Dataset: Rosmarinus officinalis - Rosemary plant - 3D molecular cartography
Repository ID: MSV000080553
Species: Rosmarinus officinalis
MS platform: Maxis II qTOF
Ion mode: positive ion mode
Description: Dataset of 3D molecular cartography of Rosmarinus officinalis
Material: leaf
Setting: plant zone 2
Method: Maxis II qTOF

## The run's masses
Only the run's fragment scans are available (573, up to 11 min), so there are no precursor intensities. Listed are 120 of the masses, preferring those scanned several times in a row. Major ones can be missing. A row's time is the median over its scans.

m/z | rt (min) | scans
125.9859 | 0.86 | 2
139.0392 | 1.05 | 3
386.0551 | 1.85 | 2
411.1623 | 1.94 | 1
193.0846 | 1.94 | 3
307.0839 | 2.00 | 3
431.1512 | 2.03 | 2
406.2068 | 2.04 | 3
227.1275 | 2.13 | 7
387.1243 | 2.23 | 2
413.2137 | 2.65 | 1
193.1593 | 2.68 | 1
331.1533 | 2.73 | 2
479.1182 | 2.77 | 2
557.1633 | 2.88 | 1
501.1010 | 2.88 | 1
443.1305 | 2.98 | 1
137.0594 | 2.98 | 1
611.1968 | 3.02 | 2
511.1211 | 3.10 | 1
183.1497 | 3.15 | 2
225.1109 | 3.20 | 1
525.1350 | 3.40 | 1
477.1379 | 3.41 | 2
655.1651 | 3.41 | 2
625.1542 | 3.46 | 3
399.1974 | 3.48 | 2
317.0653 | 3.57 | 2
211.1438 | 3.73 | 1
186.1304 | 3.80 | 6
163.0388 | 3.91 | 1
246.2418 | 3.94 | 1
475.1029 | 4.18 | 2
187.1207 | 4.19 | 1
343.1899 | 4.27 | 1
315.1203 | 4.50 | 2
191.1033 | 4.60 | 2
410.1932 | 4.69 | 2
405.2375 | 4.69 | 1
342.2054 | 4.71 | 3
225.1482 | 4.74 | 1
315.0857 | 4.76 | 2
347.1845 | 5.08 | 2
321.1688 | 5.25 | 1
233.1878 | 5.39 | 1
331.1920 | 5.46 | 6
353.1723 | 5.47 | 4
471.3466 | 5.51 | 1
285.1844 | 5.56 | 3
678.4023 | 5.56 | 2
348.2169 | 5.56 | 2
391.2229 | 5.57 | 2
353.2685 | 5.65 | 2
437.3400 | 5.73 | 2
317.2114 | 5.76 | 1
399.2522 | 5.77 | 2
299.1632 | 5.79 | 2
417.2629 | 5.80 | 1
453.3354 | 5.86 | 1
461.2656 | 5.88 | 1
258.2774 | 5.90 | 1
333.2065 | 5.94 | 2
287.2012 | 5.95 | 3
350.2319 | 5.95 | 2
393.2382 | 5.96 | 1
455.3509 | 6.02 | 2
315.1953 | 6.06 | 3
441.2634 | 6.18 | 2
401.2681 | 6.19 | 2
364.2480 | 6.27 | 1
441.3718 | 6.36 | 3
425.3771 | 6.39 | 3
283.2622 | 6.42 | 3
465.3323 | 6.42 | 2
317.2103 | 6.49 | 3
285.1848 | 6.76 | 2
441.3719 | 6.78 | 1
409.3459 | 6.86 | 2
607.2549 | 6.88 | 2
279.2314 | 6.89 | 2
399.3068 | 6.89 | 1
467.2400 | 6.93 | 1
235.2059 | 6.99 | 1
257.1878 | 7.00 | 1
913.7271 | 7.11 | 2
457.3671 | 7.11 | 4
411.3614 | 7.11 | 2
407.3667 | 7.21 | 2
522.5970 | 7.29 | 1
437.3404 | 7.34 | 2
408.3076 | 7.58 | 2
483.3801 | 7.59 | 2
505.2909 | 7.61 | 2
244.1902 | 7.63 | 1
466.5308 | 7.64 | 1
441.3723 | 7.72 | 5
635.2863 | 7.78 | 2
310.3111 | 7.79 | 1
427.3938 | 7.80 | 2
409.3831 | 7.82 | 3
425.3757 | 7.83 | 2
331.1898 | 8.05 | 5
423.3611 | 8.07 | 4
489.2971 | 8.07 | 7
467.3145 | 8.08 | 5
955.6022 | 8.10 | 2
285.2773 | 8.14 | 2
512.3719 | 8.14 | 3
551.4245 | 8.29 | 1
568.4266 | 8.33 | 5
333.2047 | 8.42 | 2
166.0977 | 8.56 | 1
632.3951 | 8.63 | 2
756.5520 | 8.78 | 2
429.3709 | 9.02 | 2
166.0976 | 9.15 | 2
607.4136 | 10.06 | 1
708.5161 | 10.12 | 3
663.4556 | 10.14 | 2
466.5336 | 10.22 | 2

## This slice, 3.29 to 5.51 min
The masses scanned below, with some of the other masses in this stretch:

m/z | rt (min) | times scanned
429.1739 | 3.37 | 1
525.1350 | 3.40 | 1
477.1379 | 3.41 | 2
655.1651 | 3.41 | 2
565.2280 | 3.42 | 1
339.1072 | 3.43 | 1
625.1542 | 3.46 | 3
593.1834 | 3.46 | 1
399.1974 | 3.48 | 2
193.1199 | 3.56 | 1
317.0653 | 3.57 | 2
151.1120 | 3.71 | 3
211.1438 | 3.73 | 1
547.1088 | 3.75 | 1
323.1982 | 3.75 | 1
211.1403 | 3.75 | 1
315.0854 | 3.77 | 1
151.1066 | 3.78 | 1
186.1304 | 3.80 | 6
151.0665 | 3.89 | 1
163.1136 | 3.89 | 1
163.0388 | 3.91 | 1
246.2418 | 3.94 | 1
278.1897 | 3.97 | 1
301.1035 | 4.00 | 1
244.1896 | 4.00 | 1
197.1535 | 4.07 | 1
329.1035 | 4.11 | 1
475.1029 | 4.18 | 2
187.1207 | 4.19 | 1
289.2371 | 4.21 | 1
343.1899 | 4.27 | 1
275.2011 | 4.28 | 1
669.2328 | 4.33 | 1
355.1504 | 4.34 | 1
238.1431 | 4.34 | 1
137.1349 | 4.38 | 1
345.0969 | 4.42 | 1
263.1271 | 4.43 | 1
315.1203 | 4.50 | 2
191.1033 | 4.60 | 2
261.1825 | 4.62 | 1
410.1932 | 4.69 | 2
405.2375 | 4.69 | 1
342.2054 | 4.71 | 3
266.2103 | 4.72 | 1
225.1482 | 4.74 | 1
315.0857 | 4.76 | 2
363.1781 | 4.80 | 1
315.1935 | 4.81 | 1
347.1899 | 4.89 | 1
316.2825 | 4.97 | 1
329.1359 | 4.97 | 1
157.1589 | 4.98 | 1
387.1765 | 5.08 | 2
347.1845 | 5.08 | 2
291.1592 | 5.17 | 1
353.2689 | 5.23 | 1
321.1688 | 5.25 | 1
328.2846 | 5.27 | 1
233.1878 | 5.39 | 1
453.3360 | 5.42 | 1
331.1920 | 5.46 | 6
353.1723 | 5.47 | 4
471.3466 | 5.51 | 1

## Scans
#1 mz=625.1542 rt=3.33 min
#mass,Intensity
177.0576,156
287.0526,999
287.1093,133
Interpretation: [M+H]+ of C31H28O14; a weak lead is COc1cc(C=CC(=O)OCC2OC(Oc3cc(O)c4c(=O)cc(-c5ccc(O)c(O)c5)oc4c3)C(O)C(O)C2O)ccc1O or something close to it. This scan alone may not settle the call.
Peak assignments: 287.0526 C15H11O6+ | 287.1093 C13H19O7+
Candidates for C31H28O14 [M+H]+, with the chance of each: COc1cc(C=CC(=O)OCC2OC(Oc3cc(O)c4c(=O)cc(-c5ccc(O)c(O)c5)oc4c3)C(O)C(O)C2O)ccc1O (0.10) | something else (0.90)

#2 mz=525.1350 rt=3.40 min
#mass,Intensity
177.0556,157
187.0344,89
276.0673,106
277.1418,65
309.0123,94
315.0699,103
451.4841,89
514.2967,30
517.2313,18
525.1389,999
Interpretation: Formula candidates: C22H25N2O13+ 0.22.

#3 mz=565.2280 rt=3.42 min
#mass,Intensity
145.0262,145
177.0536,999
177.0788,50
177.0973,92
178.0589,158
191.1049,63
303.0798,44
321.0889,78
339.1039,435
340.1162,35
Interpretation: Tentative composition C28H37O12+.
Peak assignments: 177.0536 C10H9O3+ | 191.1049 C12H15O2+ | 339.1039 C16H19O8+
Candidates for C28H36O12 [M+H]+, with the chance of each: COc1cc(C=CC(=O)OCC2OC(OCCC=CCC3C(=O)CCC3CC(=O)O)C(O)C(O)C2O)ccc1O (0.12) | something else (0.88)

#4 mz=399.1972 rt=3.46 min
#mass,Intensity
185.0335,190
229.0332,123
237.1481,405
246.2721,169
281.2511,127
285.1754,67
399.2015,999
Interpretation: Tentative composition C18H32NaO8+. This scan alone may not settle the call.

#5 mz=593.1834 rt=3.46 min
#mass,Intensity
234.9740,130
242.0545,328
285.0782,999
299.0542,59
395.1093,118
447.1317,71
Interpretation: [M+H]+ of C28H32O14; a weak lead is Acacetin-7-O-rutinoside, COc1ccc(-c2cc(=O)c3c(O)cc(OC4OC(COC5OC(C)C(O)C(O)C5O)C(O)C(O)C4O)cc3o2)cc1 or something close to it.
Peak assignments: 285.0782 C9H17O10+ | 299.0542 C16H11O6+ | 395.1093 C22H19O7+
Candidates for C28H32O14 [M+H]+, with the chance of each: Acacetin-7-O-rutinoside, COc1ccc(-c2cc(=O)c3c(O)cc(OC4OC(COC5OC(C)C(O)C(O)C5O)C(O)C(O)C4O)cc3o2)cc1 (0.17) | COc1cc(O)c2c(=O)cc(-c3ccc(OC4OC(COC5OC(C)C(O)C(O)C5O)C(O)C(O)C4O)cc3)oc2c1 (0.09) | Fortunellin, COc1ccc(-c2cc(=O)c3c(O)cc(OC4OC(CO)C(O)C(O)C4OC4OC(C)C(O)C(O)C4O)cc3o2)cc1 (0.08) | COc1cc(O)c2c(=O)cc(-c3ccc(OC4OC(CO)C(O)C(O)C4OC4OC(C)C(O)C(O)C4O)cc3)oc2c1 (0.04) | something else (0.62)

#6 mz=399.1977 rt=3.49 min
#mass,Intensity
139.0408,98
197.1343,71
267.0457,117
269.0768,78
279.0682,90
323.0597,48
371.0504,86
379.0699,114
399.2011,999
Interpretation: Tentative composition C18H32NaO8+. This scan alone may not settle the call.

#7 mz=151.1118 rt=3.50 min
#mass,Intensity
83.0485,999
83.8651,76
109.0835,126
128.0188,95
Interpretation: Likely formula C10H14O ([M+H]+, ion C10H15O+).
Peak assignments: 83.0485 C5H7O+ (loss of C5H8)

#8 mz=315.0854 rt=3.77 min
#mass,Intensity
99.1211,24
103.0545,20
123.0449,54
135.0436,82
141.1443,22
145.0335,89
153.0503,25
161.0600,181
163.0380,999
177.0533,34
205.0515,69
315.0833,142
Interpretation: Likely formula C17H14O6 ([M+H]+, ion C17H15O6+).
Peak assignments: 123.0449 C7H7O2+ | 135.0436 C8H7O2+ | 161.0600 C10H9O2+ | 163.0380 C9H7O3+ | 315.0833 C17H15O6+ precursor
Candidates for C17H14O6 [M+H]+, with the chance of each: 3,4-Dihydroxycinnamoyl-(Z)-2-(3,4-dihydroxyphenyl)ethenol, O=C(C=Cc1ccc(O)c(O)c1)OC=Cc1ccc(O)c(O)c1 (0.07) | salvianolic acid F, O=C(O)C=Cc1ccc(O)c(O)c1C=Cc1ccc(O)c(O)c1 (0.04) | something else (0.89)

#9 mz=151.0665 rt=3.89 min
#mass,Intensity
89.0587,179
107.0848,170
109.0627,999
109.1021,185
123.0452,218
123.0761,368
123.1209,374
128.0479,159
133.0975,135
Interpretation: Small ions: 89.0587 C4H9O2+. Often a marker: 89.0587 (polyethylene glycol unit); isomers are possible.

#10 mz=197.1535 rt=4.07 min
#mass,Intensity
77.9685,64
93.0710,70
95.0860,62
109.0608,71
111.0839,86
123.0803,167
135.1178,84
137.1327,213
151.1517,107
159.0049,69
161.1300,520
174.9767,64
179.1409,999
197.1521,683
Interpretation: The ion is C12H21O2+.
Peak assignments: 93.0710 C7H9+ | 95.0860 C7H11+ | 123.0803 C8H11O+ (loss of C4H10O) | 135.1178 C10H15+ (loss of C2H6O2) | 137.1327 C10H17+ (loss of C2H4O2) | 179.1409 C12H19O+ (loss of H2O) | 197.1521 C12H21O2+ precursor

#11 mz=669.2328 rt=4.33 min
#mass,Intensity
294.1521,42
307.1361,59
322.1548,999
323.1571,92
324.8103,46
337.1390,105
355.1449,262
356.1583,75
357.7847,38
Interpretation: Formula candidates: C26H41N2O18+ 0.09.

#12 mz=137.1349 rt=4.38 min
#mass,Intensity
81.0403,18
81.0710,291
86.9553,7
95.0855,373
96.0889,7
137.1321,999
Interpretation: Neutral losses: C4H8 to 81.0710. Small ions: 81.0710 C6H9+.

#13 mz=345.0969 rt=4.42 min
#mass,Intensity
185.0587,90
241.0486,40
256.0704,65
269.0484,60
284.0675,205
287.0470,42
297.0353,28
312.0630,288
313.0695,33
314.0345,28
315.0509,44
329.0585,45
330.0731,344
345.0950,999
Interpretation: Likely formula C18H16O7 ([M+H]+, ion C18H17O7+).
Peak assignments: 185.0587 C12H9O2+ | 241.0486 C14H9O4+ | 313.0695 C17H13O6+ (loss of CH4O) | 315.0509 C16H11O7+ (loss of C2H6) | 345.0950 C18H17O7+ precursor
Candidates for C18H16O7 [M+H]+, with the chance of each: Cirsilineol, COc1cc(-c2cc(=O)c3c(O)c(OC)c(OC)cc3o2)ccc1O (0.50) | Eupatorin, COc1ccc(-c2cc(=O)c3c(O)c(OC)c(OC)cc3o2)cc1O (0.31) | something else (0.19)

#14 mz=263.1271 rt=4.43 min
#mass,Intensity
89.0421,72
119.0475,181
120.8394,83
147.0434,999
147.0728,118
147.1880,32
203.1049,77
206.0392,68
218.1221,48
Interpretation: Likely formula C15H18O4 ([M+H]+, ion C15H19O4+).
Peak assignments: 119.0475 C8H7O+ | 147.0434 C9H7O2+ | 203.1049 C13H15O2+ (loss of C2H4O2)
Candidates for C15H18O4 [M+H]+, with the chance of each: [2-[(E)-3-ethoxy-3-oxoprop-1-enyl]phenyl] butanoate, CCCC(=O)Oc1ccccc1C=CC(=O)OCC (0.30) | CCOC(=O)C=Cc1ccccc1OC(=O)C(C)C (0.07) | 3-(4-hexanoyloxyphenyl)prop-2-enoic acid, CCCCCC(=O)Oc1ccc(C=CC(=O)O)cc1 (0.04) | something else (0.59)

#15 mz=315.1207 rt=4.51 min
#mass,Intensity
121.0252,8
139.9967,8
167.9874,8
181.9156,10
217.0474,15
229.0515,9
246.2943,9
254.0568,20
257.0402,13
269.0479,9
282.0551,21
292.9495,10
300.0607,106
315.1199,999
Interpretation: The ion is C16H20NaO5+. Another ion of the same compound would help confirm this.

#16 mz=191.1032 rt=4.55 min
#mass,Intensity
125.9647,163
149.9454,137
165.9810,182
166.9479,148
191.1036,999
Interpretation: Tentative composition C10H16NaO2+. This scan alone may not settle the call.

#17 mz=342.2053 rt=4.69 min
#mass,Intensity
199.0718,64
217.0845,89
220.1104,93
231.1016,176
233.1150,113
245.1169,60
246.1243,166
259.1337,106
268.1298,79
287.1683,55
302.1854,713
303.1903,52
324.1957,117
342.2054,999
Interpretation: Tentative composition C21H28NO3+.
Peak assignments: 217.0845 C13H13O3+ | 231.1016 C14H15O3+ | 233.1150 C14H17O3+ | 245.1169 C15H17O3+ (loss of C6H11N) | 259.1337 C16H19O3+ (loss of C5H9N) | 324.1957 C21H26NO2+ (loss of H2O) | 342.2054 C21H28NO3+ precursor

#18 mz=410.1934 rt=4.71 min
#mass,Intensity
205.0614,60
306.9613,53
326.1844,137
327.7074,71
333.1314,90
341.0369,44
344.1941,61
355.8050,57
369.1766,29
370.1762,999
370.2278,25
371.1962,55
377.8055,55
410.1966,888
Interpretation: Tentative composition C22H29NNaO5+. Another ion of the same compound would help confirm this.
Peak assignments: 205.0614 C13H10NaO+ | 410.1966 C22H29NNaO5+ precursor

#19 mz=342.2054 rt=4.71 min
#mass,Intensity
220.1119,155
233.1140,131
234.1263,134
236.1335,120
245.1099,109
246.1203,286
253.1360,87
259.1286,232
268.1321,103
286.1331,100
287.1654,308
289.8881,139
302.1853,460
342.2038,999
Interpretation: Tentative composition C21H28NO3+. This scan alone may not settle the call.

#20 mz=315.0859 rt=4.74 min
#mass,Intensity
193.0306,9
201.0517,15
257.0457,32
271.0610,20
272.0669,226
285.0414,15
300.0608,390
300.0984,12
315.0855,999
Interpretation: [M+H]+ of C17H14O6; best candidate, uncertain: Pilloin, COc1cc(O)c2c(=O)cc(-c3ccc(OC)c(O)c3)oc2c1. Likely class: Flavonoids.
Peak assignments: 257.0457 C14H9O5+ (loss of C3H6O) | 271.0610 C15H11O5+ (loss of C2H4O) | 315.0855 C17H15O6+ precursor
Candidates for C17H14O6 [M+H]+, with the chance of each: Pilloin, COc1cc(O)c2c(=O)cc(-c3ccc(OC)c(O)c3)oc2c1 (0.69) | Velutin, COc1cc(O)c2c(=O)cc(-c3ccc(O)c(OC)c3)oc2c1 (0.08) | something else (0.23)

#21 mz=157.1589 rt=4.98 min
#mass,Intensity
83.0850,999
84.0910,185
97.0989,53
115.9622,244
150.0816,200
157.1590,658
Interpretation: Likely formula C10H20O ([M+H]+, ion C10H21O+).
Peak assignments: 83.0850 C6H11+ (loss of C4H10O) | 157.1590 C10H21O+ precursor
Candidates for C10H20O [M+H]+, with the chance of each: Menthol(-), CC1CCC(C(C)C)C(O)C1 (0.48) | Carvomenthol, CC(C)C1CCC(C)C(O)C1 (0.07) | something else (0.45)

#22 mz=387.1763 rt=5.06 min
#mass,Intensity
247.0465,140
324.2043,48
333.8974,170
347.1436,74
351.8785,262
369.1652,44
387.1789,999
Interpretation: Tentative composition C20H28NaO6+. This scan alone may not settle the call.

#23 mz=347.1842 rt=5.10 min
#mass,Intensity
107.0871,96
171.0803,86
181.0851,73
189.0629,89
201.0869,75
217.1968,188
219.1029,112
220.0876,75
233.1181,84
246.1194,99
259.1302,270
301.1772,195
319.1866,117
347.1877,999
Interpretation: Tentative composition C20H27O5+.
Peak assignments: 171.0803 C12H11O+ | 181.0851 C10H13O3+ | 219.1029 C13H15O3+ | 233.1181 C14H17O3+ | 259.1302 C16H19O3+ (loss of C4H8O2) | 301.1772 C19H25O3+ (loss of CH2O2) | 319.1866 C19H27O4+ (loss of CO) | 347.1877 C20H27O5+ precursor

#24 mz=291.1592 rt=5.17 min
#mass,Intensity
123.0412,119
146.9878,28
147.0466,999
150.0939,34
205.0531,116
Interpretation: Tentative composition C17H23O4+. This scan alone may not settle the call. Some main peaks are unassigned, so the spectrum may be mixed.

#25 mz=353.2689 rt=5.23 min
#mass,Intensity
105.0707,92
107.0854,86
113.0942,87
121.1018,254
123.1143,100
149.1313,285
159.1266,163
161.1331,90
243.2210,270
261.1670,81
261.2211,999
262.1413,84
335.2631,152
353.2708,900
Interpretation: Likely formula C21H36O4 ([M+H]+, ion C21H37O4+).
Peak assignments: 105.0707 C8H9+ | 107.0854 C8H11+ | 121.1018 C9H13+ | 149.1313 C11H17+ | 161.1331 C12H17+ | 261.2211 C18H29O+ (loss of C3H8O3) | 353.2708 C21H37O4+ precursor

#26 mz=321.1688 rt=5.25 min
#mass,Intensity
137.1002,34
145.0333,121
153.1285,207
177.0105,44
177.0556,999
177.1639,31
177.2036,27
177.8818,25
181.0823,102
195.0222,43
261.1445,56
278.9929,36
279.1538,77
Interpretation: Tentative composition C18H25O5+. This scan alone may not settle the call.
Peak assignments: 153.1285 C10H17O+ | 177.0556 C10H9O3+

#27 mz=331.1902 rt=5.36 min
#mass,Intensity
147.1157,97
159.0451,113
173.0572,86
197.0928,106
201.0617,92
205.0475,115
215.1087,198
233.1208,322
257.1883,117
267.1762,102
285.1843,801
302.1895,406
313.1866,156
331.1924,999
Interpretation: Likely formula C20H26O4 ([M+H]+, ion C20H27O4+).
Peak assignments: 147.1157 C11H15+ | 159.0451 C10H7O2+ | 205.0475 C11H9O4+ | 257.1883 C18H25O+ (loss of C2H2O3) | 285.1843 C19H25O2+ (loss of CH2O2) | 331.1924 C20H27O4+ precursor
Candidates for C20H26O4 [M+H]+, with the chance of each: Carnosol, CC(C)c1cc2c(c(O)c1O)C13CCCC(C)(C)C1CC2OC3=O (0.36) | something else (0.64)

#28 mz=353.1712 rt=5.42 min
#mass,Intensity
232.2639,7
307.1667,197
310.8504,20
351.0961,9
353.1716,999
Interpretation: Appears at about the same time as scan 27, and together they fit one molecule, C20H26O4, as [M+H]+ there and [M+Na]+ here. That would make the ion C20H26NaO4+.
Peak assignments: 307.1667 C19H24NaO2+ (loss of CH2O2) | 353.1716 C20H26NaO4+ precursor

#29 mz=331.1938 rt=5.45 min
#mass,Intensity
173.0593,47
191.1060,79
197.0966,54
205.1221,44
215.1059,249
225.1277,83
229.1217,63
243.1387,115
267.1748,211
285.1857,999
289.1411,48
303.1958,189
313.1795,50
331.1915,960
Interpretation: [M+H]+ of C20H26O4; a weak lead is Carnosol, CC(C)c1cc2c(c(O)c1O)C13CCCC(C)(C)C1CC2OC3=O or something close to it.
Peak assignments: 173.0593 C11H9O2+ | 191.1060 C12H15O2+ | 197.0966 C14H13O+ | 205.1221 C13H17O2+ | 215.1059 C14H15O2+ | 225.1277 C16H17O+ | 229.1217 C15H17O2+ | 243.1387 C16H19O2+ (loss of C4H8O2) | 267.1748 C19H23O+ (loss of CH2O2 + H2O) | 285.1857 C19H25O2+ (loss of CH2O2) | 289.1411 C17H21O4+ (loss of C3H6) | 303.1958 C19H27O3+ (loss of CO) | 313.1795 C20H25O3+ (loss of H2O) | 331.1915 C20H27O4+ precursor
Candidates for C20H26O4 [M+H]+, with the chance of each: Carnosol, CC(C)c1cc2c(c(O)c1O)C13CCCC(C)(C)C1CC2OC3=O (0.27) | CC(C)c1cc(O)c2c(c1O)C1CC3C(C)(C)CCCC23C(=O)O1 (0.06) | CC(C)c1cc2c(c(O)c1O)C1C3CCC(C)(C)C1CC2OC3=O (0.05) | CC(C)c1cc2c(c(O)c1O)C1(C(=O)O)CCCC3(C)CC31CC2 (0.04) | something else (0.58)

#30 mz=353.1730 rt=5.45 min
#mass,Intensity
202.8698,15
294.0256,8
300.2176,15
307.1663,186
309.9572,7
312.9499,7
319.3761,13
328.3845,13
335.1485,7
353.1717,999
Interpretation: Comes out with scan 29, and the two masses fit one molecule, C20H26O4, as [M+H]+ there and [M+Na]+ here. The ion is then C20H26NaO4+.
Peak assignments: 307.1663 C19H24NaO2+ (loss of CH2O2) | 353.1717 C20H26NaO4+ precursor

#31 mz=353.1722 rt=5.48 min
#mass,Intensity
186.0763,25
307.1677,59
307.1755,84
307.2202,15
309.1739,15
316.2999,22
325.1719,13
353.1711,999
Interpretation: Comes out with scan 29, and the two masses fit one molecule, C20H26O4, as [M+H]+ there and [M+Na]+ here. That would make the ion C20H26NaO4+.

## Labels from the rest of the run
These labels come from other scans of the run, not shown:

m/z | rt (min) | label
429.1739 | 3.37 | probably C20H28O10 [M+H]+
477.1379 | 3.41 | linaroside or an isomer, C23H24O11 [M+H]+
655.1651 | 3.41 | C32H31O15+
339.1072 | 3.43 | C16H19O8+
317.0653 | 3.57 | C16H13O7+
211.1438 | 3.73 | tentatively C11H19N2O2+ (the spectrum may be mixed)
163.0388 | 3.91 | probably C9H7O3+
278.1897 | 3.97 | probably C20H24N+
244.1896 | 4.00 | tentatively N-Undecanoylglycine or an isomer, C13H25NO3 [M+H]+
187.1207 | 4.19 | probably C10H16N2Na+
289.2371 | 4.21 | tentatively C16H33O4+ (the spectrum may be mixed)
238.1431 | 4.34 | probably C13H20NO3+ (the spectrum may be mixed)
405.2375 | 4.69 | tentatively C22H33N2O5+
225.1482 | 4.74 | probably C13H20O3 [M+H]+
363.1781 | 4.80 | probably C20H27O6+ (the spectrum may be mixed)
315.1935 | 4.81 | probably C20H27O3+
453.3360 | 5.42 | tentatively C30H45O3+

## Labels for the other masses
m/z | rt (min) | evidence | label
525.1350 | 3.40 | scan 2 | unassigned
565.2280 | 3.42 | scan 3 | tentatively C28H37O12+
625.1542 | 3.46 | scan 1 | tentatively COc1cc(C=CC(=O)OCC2OC(Oc3cc(O)c4c(=O)cc(-c5ccc(O)c(O)c5)oc4c3)C(O)C(O)C2O)ccc1O or an isomer, C31H28O14 [M+H]+
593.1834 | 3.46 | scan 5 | tentatively Acacetin-7-O-rutinoside or an isomer, C28H32O14 [M+H]+
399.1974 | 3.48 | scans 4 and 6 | tentatively C18H32NaO8+
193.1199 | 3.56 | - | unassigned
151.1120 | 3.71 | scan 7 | probably C10H14O [M+H]+
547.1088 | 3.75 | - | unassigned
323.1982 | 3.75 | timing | probably [2M+Na]+ of the molecule that gives 151.1120 (C10H14O)
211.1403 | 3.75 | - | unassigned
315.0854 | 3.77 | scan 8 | probably C17H14O6 [M+H]+
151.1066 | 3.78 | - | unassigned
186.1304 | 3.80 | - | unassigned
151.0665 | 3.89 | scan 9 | unassigned
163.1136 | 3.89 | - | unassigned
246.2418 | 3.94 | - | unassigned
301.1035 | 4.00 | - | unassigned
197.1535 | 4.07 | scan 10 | C12H21O2+
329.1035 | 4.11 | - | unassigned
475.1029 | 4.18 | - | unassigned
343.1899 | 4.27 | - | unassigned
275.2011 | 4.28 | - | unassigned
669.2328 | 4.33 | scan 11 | unassigned
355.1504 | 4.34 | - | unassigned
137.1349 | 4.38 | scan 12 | unassigned
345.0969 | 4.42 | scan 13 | probably C18H16O7 [M+H]+
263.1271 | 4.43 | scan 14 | probably C15H18O4 [M+H]+
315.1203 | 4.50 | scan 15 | probably C16H20NaO5+
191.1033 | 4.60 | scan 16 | tentatively C10H16NaO2+
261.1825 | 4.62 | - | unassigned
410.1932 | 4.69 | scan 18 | tentatively C22H29NNaO5+
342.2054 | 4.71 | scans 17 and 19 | tentatively C21H28NO3+
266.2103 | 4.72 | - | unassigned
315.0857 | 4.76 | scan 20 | tentatively Pilloin, C17H14O6 [M+H]+
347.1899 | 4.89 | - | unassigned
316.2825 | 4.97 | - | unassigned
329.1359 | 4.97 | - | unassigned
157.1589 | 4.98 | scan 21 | probably C10H20O [M+H]+
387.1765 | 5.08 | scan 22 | tentatively C20H28NaO6+
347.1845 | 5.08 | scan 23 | tentatively C20H27O5+
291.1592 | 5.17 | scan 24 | tentatively C17H23O4+ (the spectrum may be mixed)
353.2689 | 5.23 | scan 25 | probably C21H36O4 [M+H]+
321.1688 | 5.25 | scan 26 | tentatively C18H25O5+
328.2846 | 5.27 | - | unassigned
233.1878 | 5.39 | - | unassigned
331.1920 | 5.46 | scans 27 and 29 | tentatively Carnosol or an isomer, C20H26O4 [M+H]+
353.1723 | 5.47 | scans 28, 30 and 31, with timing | probably [M+Na]+ of the molecule that gives 331.1920 (tentatively Carnosol or an isomer)
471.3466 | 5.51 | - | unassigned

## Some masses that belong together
- At 3.71 min, 2 masses probably come from one molecule, C10H14O: 151.1120 [M+H]+ and 323.1982 [2M+Na]+.
- At 5.46 min, 2 masses probably come from one molecule, tentatively Carnosol or an isomer (C20H26O4): 331.1920 [M+H]+ and 353.1723 [M+Na]+.